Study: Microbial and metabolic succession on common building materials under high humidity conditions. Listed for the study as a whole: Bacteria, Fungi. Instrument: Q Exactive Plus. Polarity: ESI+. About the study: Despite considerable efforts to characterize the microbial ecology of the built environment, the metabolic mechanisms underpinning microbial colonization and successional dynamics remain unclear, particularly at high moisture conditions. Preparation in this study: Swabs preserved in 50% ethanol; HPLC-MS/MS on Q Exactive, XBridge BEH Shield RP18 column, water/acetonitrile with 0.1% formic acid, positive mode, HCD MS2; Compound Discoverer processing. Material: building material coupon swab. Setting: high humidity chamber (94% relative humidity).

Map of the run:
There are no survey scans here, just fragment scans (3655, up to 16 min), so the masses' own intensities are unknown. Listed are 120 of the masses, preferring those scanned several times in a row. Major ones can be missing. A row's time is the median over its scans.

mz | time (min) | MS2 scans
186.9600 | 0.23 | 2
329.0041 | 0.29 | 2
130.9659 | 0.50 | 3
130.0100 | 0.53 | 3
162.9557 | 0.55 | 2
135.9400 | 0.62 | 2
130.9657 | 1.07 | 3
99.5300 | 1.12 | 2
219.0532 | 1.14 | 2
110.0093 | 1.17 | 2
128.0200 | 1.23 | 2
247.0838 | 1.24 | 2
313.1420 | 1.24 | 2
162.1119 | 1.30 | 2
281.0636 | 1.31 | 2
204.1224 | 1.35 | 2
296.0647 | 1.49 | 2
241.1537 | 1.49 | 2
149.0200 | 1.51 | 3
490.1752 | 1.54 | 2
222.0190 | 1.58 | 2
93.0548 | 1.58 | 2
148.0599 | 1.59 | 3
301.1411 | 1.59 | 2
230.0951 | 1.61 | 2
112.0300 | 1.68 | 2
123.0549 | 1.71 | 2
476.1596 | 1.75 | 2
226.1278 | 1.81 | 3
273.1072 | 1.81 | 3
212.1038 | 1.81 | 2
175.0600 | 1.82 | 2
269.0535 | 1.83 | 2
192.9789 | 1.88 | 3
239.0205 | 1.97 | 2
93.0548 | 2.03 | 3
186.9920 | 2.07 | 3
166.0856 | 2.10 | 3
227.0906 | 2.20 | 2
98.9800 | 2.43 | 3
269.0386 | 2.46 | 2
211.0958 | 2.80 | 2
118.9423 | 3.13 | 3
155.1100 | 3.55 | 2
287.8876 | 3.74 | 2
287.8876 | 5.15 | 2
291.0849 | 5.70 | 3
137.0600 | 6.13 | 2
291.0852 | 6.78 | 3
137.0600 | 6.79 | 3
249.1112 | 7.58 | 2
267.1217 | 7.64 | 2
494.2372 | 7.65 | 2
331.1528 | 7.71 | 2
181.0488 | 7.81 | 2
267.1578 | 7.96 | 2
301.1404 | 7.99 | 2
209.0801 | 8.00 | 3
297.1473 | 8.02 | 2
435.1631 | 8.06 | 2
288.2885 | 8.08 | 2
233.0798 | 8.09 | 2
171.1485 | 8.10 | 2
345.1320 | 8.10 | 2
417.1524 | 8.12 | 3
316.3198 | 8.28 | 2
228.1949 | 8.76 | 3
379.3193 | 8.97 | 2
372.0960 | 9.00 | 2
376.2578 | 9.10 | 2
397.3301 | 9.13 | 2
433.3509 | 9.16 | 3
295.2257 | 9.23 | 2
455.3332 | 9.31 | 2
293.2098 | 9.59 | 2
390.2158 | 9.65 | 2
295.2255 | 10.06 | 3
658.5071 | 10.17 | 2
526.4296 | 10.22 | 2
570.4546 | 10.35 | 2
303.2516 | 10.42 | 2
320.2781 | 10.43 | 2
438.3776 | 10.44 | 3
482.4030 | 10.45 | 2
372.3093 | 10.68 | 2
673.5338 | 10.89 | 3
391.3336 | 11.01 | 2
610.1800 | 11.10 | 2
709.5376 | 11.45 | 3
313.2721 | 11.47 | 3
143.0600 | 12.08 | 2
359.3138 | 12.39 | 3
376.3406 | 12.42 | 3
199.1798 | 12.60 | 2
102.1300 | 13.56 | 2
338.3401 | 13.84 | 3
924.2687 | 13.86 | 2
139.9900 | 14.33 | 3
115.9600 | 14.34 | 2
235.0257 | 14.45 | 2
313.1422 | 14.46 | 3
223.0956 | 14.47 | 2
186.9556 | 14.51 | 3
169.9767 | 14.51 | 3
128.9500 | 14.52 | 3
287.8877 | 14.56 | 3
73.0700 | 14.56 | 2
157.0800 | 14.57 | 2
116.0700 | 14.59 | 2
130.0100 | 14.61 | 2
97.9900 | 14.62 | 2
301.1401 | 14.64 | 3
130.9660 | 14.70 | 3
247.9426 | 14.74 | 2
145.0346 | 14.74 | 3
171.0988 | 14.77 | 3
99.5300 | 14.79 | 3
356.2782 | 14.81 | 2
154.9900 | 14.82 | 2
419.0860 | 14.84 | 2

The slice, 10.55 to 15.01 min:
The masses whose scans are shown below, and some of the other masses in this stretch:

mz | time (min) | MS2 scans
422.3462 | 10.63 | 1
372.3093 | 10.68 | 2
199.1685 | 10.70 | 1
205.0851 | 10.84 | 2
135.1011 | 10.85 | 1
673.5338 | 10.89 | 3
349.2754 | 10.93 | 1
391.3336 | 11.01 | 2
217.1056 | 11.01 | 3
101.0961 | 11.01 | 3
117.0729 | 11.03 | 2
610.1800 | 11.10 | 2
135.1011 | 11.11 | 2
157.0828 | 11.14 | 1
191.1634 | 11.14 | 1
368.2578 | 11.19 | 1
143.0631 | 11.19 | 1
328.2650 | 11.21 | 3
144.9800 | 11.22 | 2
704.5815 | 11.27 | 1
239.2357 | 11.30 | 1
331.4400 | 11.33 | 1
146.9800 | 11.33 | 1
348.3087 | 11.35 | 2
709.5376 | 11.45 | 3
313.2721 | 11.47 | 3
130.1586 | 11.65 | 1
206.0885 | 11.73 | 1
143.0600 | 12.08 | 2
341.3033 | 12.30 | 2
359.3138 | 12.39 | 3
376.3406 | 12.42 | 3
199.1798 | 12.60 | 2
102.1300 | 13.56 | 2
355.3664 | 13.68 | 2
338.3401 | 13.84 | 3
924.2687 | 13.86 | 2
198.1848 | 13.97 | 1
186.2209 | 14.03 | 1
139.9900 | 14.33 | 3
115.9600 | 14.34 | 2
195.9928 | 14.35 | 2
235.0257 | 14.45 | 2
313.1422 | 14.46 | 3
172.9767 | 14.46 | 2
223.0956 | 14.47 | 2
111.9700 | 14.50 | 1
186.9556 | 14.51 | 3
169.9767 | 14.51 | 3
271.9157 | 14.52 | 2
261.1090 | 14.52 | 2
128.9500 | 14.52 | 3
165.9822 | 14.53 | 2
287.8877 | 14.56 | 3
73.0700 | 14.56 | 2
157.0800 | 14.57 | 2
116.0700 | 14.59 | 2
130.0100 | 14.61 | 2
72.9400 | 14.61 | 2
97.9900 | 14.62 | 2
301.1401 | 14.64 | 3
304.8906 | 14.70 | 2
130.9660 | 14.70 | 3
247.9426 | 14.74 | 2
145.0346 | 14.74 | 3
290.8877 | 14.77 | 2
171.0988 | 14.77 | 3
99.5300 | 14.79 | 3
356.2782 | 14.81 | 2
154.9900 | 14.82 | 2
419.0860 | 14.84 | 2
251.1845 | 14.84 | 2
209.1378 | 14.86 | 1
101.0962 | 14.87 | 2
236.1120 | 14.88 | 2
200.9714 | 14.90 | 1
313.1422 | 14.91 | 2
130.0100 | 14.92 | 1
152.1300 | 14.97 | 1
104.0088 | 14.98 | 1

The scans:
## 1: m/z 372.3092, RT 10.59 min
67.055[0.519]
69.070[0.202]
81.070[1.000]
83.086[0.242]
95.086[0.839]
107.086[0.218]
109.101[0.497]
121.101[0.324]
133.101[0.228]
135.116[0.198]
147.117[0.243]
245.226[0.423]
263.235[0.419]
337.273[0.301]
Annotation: Lipid MG 18:2 (C21H38O4, [M+NH4]+), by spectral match.
Peak assignments:
  81.070: C6H9+
  83.086: C6H11+
  95.086: C7H11+
  107.086: C8H11+
  109.101: C8H13+
  121.101: C9H13+
  133.101: C10H13+
  135.116: C10H15+
  147.117: C11H15+
  245.226: C18H29+
  263.235: C18H31O+
  337.273: C21H37O3+

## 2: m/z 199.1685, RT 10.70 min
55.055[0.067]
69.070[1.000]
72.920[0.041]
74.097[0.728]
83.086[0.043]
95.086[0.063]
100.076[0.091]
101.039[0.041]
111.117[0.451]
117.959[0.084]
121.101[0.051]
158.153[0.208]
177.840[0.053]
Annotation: Likely formula C12H22O2 ([M+H]+, ion C12H23O2+).
Peak assignments:
  55.055: C4H7+
  69.070: C5H9+
  83.086: C6H11+
  95.086: C7H11+
  111.117: C8H15+
  121.101: C9H13+

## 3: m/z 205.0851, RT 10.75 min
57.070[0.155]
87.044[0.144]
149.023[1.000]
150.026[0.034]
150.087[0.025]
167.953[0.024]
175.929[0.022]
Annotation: Composition C12H13O3+; not identified further.
Peak assignments:
  57.070: C4H9+
  87.044: C4H7O2+
  149.023: C8H5O3+

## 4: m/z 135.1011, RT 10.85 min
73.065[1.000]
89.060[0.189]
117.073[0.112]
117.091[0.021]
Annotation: Composition C6H15O3+; not identified further.
Peak assignments:
  73.065: C4H9O+
  89.060: C4H9O2+

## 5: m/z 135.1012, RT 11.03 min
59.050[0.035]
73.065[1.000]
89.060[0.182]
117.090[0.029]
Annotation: Composition C6H15O3+; not identified further.
Peak assignments:
  73.065: C4H9O+
  89.060: C4H9O2+

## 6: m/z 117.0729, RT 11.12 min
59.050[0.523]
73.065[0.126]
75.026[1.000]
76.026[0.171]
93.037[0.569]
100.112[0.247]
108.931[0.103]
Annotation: Composition C6H13S+; not identified further. This scan alone may not settle the call. Much of the strong signal is not assigned to this ion.

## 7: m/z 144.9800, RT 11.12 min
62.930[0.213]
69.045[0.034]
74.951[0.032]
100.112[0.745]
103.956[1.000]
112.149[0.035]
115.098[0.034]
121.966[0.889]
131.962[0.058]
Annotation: Reads as inorganic or metal-containing ion.

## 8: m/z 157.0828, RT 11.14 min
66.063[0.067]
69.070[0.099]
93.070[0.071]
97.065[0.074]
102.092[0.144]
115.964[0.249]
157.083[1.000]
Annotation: Tentative composition C6H14NaO3+. Another ion of the same compound would help confirm this.

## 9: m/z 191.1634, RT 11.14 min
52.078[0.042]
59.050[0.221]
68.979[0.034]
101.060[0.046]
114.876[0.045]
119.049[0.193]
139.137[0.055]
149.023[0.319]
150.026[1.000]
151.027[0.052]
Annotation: Tentative composition C10H23O3+. Much of the strong signal is not assigned to this ion.

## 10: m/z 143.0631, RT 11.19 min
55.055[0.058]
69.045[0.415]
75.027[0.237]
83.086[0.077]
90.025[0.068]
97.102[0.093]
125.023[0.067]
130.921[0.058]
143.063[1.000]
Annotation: Likely formula C6H10N2S ([M+H]+, ion C6H11N2S+). This scan alone may not settle the call.
Possible structures for C6H10N2S [M+H]+ (probability):
  3-imidazol-1-ylpropane-1-thiol, SCCCn1ccnc1 (34%)
  none of these (66%)
Peak assignments:
  55.055: C4H7+
  69.045: C3H5N2+
  75.027: C3H7S+
  83.086: C6H11+
  143.063: C6H11N2S+ precursor

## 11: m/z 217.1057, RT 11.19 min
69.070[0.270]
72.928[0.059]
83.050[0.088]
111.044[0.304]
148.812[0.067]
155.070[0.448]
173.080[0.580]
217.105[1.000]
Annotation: Ranked ion formulas (unconfirmed): C10H17O5+ 0.83. If right, neutral C10H16O5, [M+H]+. Assuming C10H17O5+: fragments: 173.080 C8H13O4+, 155.070 C8H11O3+, 111.044 C6H7O2+, 83.050 C5H7O+, 69.070 C5H9+. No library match.

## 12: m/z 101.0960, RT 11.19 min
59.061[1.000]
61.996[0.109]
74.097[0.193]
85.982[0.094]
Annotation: Tentative composition C6H13O+. This scan alone may not settle the call. Much of the strong signal is not assigned to this ion.

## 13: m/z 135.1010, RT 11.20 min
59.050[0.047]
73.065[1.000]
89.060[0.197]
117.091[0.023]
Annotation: Composition C6H15O3+; not identified further.
Peak assignments:
  59.050: C3H7O+
  73.065: C4H9O+
  89.060: C4H9O2+

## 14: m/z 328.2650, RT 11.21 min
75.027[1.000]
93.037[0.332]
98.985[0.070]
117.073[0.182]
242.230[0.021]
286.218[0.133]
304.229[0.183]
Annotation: Neutral losses: C3H6 to 286.218. Ranked ion formulas (unconfirmed): C19H38NOS+ 0.14. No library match.

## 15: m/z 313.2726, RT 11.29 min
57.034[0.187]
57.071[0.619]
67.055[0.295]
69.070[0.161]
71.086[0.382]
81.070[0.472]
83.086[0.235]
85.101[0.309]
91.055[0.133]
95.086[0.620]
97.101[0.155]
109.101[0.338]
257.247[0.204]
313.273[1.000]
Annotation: Composition C19H37O3+; not identified further. Class: Glycerolipids.
Peak assignments:
  57.034: C3H5O+
  57.071: C4H9+
  67.055: C5H7+
  69.070: C5H9+
  71.086: C5H11+
  81.070: C6H9+
  83.086: C6H11+
  85.101: C6H13+
  91.055: C7H7+
  95.086: C7H11+
  97.101: C7H13+
  109.101: C8H13+
  257.247: C16H33O2+
  313.273: C19H37O3+ precursor

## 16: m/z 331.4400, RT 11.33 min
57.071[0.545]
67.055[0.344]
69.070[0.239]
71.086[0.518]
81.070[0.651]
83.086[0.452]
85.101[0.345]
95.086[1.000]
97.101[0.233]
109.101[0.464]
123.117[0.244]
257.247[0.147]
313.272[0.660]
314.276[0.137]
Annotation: Fragments with one fitting formula: 123.117 C9H15+, 109.101 C8H13+, 97.101 C7H13+, 95.086 C7H11+, 85.101 C6H13+, 83.086 C6H11+, 81.070 C6H9+, 71.086 C5H11+, 69.070 C5H9+, 67.055 C5H7+, 57.071 C4H9+. No confident formula. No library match.

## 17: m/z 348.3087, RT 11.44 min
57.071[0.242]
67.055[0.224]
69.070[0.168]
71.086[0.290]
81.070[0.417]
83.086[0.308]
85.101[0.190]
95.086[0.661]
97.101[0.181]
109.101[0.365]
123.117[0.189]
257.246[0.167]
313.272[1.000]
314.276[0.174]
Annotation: Tentative: MG 16:0 (C19H38O4, [M+NH4]+). Branching and the place of the chain on the backbone are not determined.
Peak assignments:
  71.086: C5H11+
  81.070: C6H9+
  83.086: C6H11+
  85.101: C6H13+
  95.086: C7H11+
  97.101: C7H13+
  109.101: C8H13+
  123.117: C9H15+
  257.246: C16H33O2+
  313.272: C19H37O3+

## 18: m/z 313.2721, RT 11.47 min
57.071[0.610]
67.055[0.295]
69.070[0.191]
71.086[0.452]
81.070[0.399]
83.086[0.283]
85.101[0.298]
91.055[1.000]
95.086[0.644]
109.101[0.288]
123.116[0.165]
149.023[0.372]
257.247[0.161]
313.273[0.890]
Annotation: Composition C19H37O3+; not identified further.
Peak assignments:
  57.071: C4H9+
  67.055: C5H7+
  69.070: C5H9+
  71.086: C5H11+
  81.070: C6H9+
  83.086: C6H11+
  85.101: C6H13+
  91.055: C7H7+
  95.086: C7H11+
  109.101: C8H13+
  123.116: C9H15+
  257.247: C16H33O2+
  313.273: C19H37O3+ precursor

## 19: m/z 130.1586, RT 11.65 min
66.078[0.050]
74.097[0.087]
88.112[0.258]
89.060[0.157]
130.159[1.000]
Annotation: Composition C8H20N+; not identified further.
Peak assignments:
  74.097: C4H12N+
  88.112: C5H14N+
  130.159: C8H20N+ precursor

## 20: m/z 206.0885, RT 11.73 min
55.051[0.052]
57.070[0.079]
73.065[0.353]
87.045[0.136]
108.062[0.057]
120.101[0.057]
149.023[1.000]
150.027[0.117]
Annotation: Likely formula C12H12O3 ([M+H]+, ion C12H13O3+). The selected precursor is its M+1 isotope peak.

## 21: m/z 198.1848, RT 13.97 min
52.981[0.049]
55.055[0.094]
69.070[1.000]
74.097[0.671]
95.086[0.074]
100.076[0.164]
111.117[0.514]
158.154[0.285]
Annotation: Composition C12H24NO+; not identified further.
Peak assignments:
  55.055: C4H7+
  69.070: C5H9+
  74.097: C4H12N+
  95.086: C7H11+
  100.076: C5H10NO+
  111.117: C8H15+
  158.154: C9H20NO+

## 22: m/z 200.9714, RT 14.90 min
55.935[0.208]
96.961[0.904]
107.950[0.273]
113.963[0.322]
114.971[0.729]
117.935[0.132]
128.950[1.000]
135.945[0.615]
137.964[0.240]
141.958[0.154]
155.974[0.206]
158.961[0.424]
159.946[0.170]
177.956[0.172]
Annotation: Reads as inorganic or metal-containing ion.

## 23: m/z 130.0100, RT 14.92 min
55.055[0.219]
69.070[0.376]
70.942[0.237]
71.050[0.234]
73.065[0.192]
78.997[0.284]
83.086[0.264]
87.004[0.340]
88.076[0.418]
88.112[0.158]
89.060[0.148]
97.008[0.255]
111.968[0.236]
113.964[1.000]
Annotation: Neutral losses: HNCO to 87.004. No confident formula. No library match.

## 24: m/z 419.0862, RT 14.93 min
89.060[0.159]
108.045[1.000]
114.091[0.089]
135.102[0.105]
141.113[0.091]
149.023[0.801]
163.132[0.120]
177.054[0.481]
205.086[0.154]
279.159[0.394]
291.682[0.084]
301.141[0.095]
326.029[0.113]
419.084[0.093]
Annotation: Reads as inorganic or metal-containing ion. This scan alone may not settle the call.

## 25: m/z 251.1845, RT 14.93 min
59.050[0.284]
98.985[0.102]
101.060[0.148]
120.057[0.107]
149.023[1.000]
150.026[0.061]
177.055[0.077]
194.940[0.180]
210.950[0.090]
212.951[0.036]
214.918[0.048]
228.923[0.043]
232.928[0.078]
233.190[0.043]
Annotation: Tentative composition C12H27O5+. The call may need more than this one scan. Much of the strong signal is not assigned to this ion.

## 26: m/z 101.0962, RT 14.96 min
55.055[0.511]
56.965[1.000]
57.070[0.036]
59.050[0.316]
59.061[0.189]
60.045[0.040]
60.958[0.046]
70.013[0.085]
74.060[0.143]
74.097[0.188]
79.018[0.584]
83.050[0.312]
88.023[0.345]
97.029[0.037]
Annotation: Tentative composition C6H13O+. This scan alone may not settle the call. Much of the strong signal is not assigned to this ion.

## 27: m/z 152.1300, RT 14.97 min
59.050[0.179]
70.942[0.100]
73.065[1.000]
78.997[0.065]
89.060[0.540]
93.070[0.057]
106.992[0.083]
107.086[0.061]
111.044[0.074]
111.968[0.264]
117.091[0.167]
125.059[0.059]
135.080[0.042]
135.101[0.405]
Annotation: Fragments with one fitting formula: 107.086 C8H11+, 93.070 C7H9+. No confident formula. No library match.

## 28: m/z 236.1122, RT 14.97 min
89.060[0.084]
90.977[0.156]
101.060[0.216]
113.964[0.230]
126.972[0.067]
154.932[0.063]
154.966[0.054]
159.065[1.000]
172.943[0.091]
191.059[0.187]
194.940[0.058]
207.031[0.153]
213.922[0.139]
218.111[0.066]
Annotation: [M+NH4]+ of C9H14O6; probably triacetin, CC(=O)OCC(COC(C)=O)OC(C)=O or a near isomer.
Possible structures for C9H14O6 [M+NH4]+ (probability):
  triacetin, CC(=O)OCC(COC(C)=O)OC(C)=O (37%)
  1,1-diacetyloxypropan-2-yl acetate, CC(=O)OC(C)C(OC(C)=O)OC(C)=O (7%)
  none of these (56%)
Peak assignments:
  89.060: C4H9O2+
  101.060: C5H9O2+
  159.065: C7H11O4+

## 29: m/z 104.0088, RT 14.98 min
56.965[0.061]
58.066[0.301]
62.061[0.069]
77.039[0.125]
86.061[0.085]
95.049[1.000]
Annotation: No confident formula. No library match.

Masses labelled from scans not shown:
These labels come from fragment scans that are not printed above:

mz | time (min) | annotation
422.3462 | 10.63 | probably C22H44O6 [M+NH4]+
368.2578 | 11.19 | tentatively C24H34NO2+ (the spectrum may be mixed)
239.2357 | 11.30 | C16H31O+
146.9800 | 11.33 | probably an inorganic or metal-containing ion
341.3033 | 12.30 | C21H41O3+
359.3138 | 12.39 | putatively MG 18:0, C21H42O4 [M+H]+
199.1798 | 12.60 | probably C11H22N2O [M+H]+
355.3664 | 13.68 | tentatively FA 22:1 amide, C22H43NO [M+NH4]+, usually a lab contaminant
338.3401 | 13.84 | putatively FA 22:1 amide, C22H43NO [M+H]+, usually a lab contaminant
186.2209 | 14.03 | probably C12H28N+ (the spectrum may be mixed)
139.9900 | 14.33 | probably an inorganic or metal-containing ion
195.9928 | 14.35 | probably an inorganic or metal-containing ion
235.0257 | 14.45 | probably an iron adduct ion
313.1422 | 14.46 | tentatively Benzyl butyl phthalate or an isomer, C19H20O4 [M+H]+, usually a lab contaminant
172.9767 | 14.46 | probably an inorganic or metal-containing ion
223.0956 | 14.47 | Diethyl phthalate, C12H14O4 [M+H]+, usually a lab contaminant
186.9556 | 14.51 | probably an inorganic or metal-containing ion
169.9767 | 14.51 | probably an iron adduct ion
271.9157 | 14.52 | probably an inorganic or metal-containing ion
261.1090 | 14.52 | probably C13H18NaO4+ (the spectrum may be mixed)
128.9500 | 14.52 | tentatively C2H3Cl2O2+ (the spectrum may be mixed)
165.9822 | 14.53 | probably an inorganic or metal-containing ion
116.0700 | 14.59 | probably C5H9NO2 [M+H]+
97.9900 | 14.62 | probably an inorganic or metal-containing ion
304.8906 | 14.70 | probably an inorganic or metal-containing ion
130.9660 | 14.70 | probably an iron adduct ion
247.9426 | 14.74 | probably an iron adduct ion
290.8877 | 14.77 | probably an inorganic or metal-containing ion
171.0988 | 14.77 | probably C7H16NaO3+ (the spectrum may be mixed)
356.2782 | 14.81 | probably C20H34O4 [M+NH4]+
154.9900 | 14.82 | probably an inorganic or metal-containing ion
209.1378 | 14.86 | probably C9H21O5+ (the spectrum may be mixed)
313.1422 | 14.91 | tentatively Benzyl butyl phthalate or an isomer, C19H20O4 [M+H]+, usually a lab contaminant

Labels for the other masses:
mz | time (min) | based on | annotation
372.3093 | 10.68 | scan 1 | putatively MG 18:2, C21H38O4 [M+NH4]+
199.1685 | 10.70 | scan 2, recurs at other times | probably C12H22O2 [M+H]+ (perhaps background, or a peak's tail)
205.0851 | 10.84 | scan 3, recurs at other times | C12H13O3+ (perhaps background, or a peak's tail)
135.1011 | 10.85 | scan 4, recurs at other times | C6H15O3+ (perhaps background, or a peak's tail)
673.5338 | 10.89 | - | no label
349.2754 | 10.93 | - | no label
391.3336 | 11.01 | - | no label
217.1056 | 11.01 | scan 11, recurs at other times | no label (perhaps background, or a peak's tail)
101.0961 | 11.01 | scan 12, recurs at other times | tentatively C6H13O+ (the spectrum may be mixed) (perhaps background, or a peak's tail)
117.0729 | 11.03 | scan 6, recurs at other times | probably C6H13S+ (the spectrum may be mixed) (perhaps background, or a peak's tail)
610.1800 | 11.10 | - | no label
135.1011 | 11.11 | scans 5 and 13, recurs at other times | C6H15O3+ (perhaps background, or a peak's tail)
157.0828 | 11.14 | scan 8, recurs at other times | tentatively C6H14NaO3+ (perhaps background, or a peak's tail)
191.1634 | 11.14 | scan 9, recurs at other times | tentatively C10H23O3+ (the spectrum may be mixed) (perhaps background, or a peak's tail)
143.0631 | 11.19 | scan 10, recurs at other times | probably C6H10N2S [M+H]+ (perhaps background, or a peak's tail)
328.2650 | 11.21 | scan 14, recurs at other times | no label (perhaps background, or a peak's tail)
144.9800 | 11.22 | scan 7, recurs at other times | probably an inorganic or metal-containing ion (perhaps background, or a peak's tail)
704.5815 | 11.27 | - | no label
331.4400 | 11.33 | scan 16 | no label
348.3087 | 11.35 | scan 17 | tentatively MG 16:0 or an isomer, C19H38O4 [M+NH4]+
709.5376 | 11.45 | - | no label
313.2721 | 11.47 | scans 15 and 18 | C19H37O3+
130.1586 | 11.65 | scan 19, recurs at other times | C8H20N+ (perhaps background, or a peak's tail)
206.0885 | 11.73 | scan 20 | perhaps an isotope peak of C12H13O3+
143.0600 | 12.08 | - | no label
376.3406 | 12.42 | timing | probably [M+NH4]+ of the molecule that gives 359.3138 (putatively MG 18:0)
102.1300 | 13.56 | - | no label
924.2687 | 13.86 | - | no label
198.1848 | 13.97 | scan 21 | C12H24NO+
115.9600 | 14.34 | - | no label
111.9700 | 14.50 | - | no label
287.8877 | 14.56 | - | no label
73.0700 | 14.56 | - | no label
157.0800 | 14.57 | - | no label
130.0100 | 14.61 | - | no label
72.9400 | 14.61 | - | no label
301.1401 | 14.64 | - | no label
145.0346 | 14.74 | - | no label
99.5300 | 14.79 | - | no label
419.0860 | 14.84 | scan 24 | probably an inorganic or metal-containing ion
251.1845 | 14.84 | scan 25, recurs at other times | tentatively C12H27O5+ (the spectrum may be mixed) (perhaps background, or a peak's tail)
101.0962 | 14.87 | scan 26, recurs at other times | tentatively C6H13O+ (the spectrum may be mixed) (perhaps background, or a peak's tail)
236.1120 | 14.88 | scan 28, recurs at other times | likely triacetin or an isomer, C9H14O6 [M+NH4]+ (perhaps background, or a peak's tail)
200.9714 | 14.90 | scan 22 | probably an inorganic or metal-containing ion
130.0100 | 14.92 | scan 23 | no label
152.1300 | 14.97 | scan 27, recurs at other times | no label (perhaps background, or a peak's tail)
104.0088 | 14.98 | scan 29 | no label

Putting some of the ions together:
- At 12.39 min, 2 masses probably come from one molecule, putatively MG 18:0 (C21H42O4): 359.3138 [M+H]+ and 376.3406 [M+NH4]+.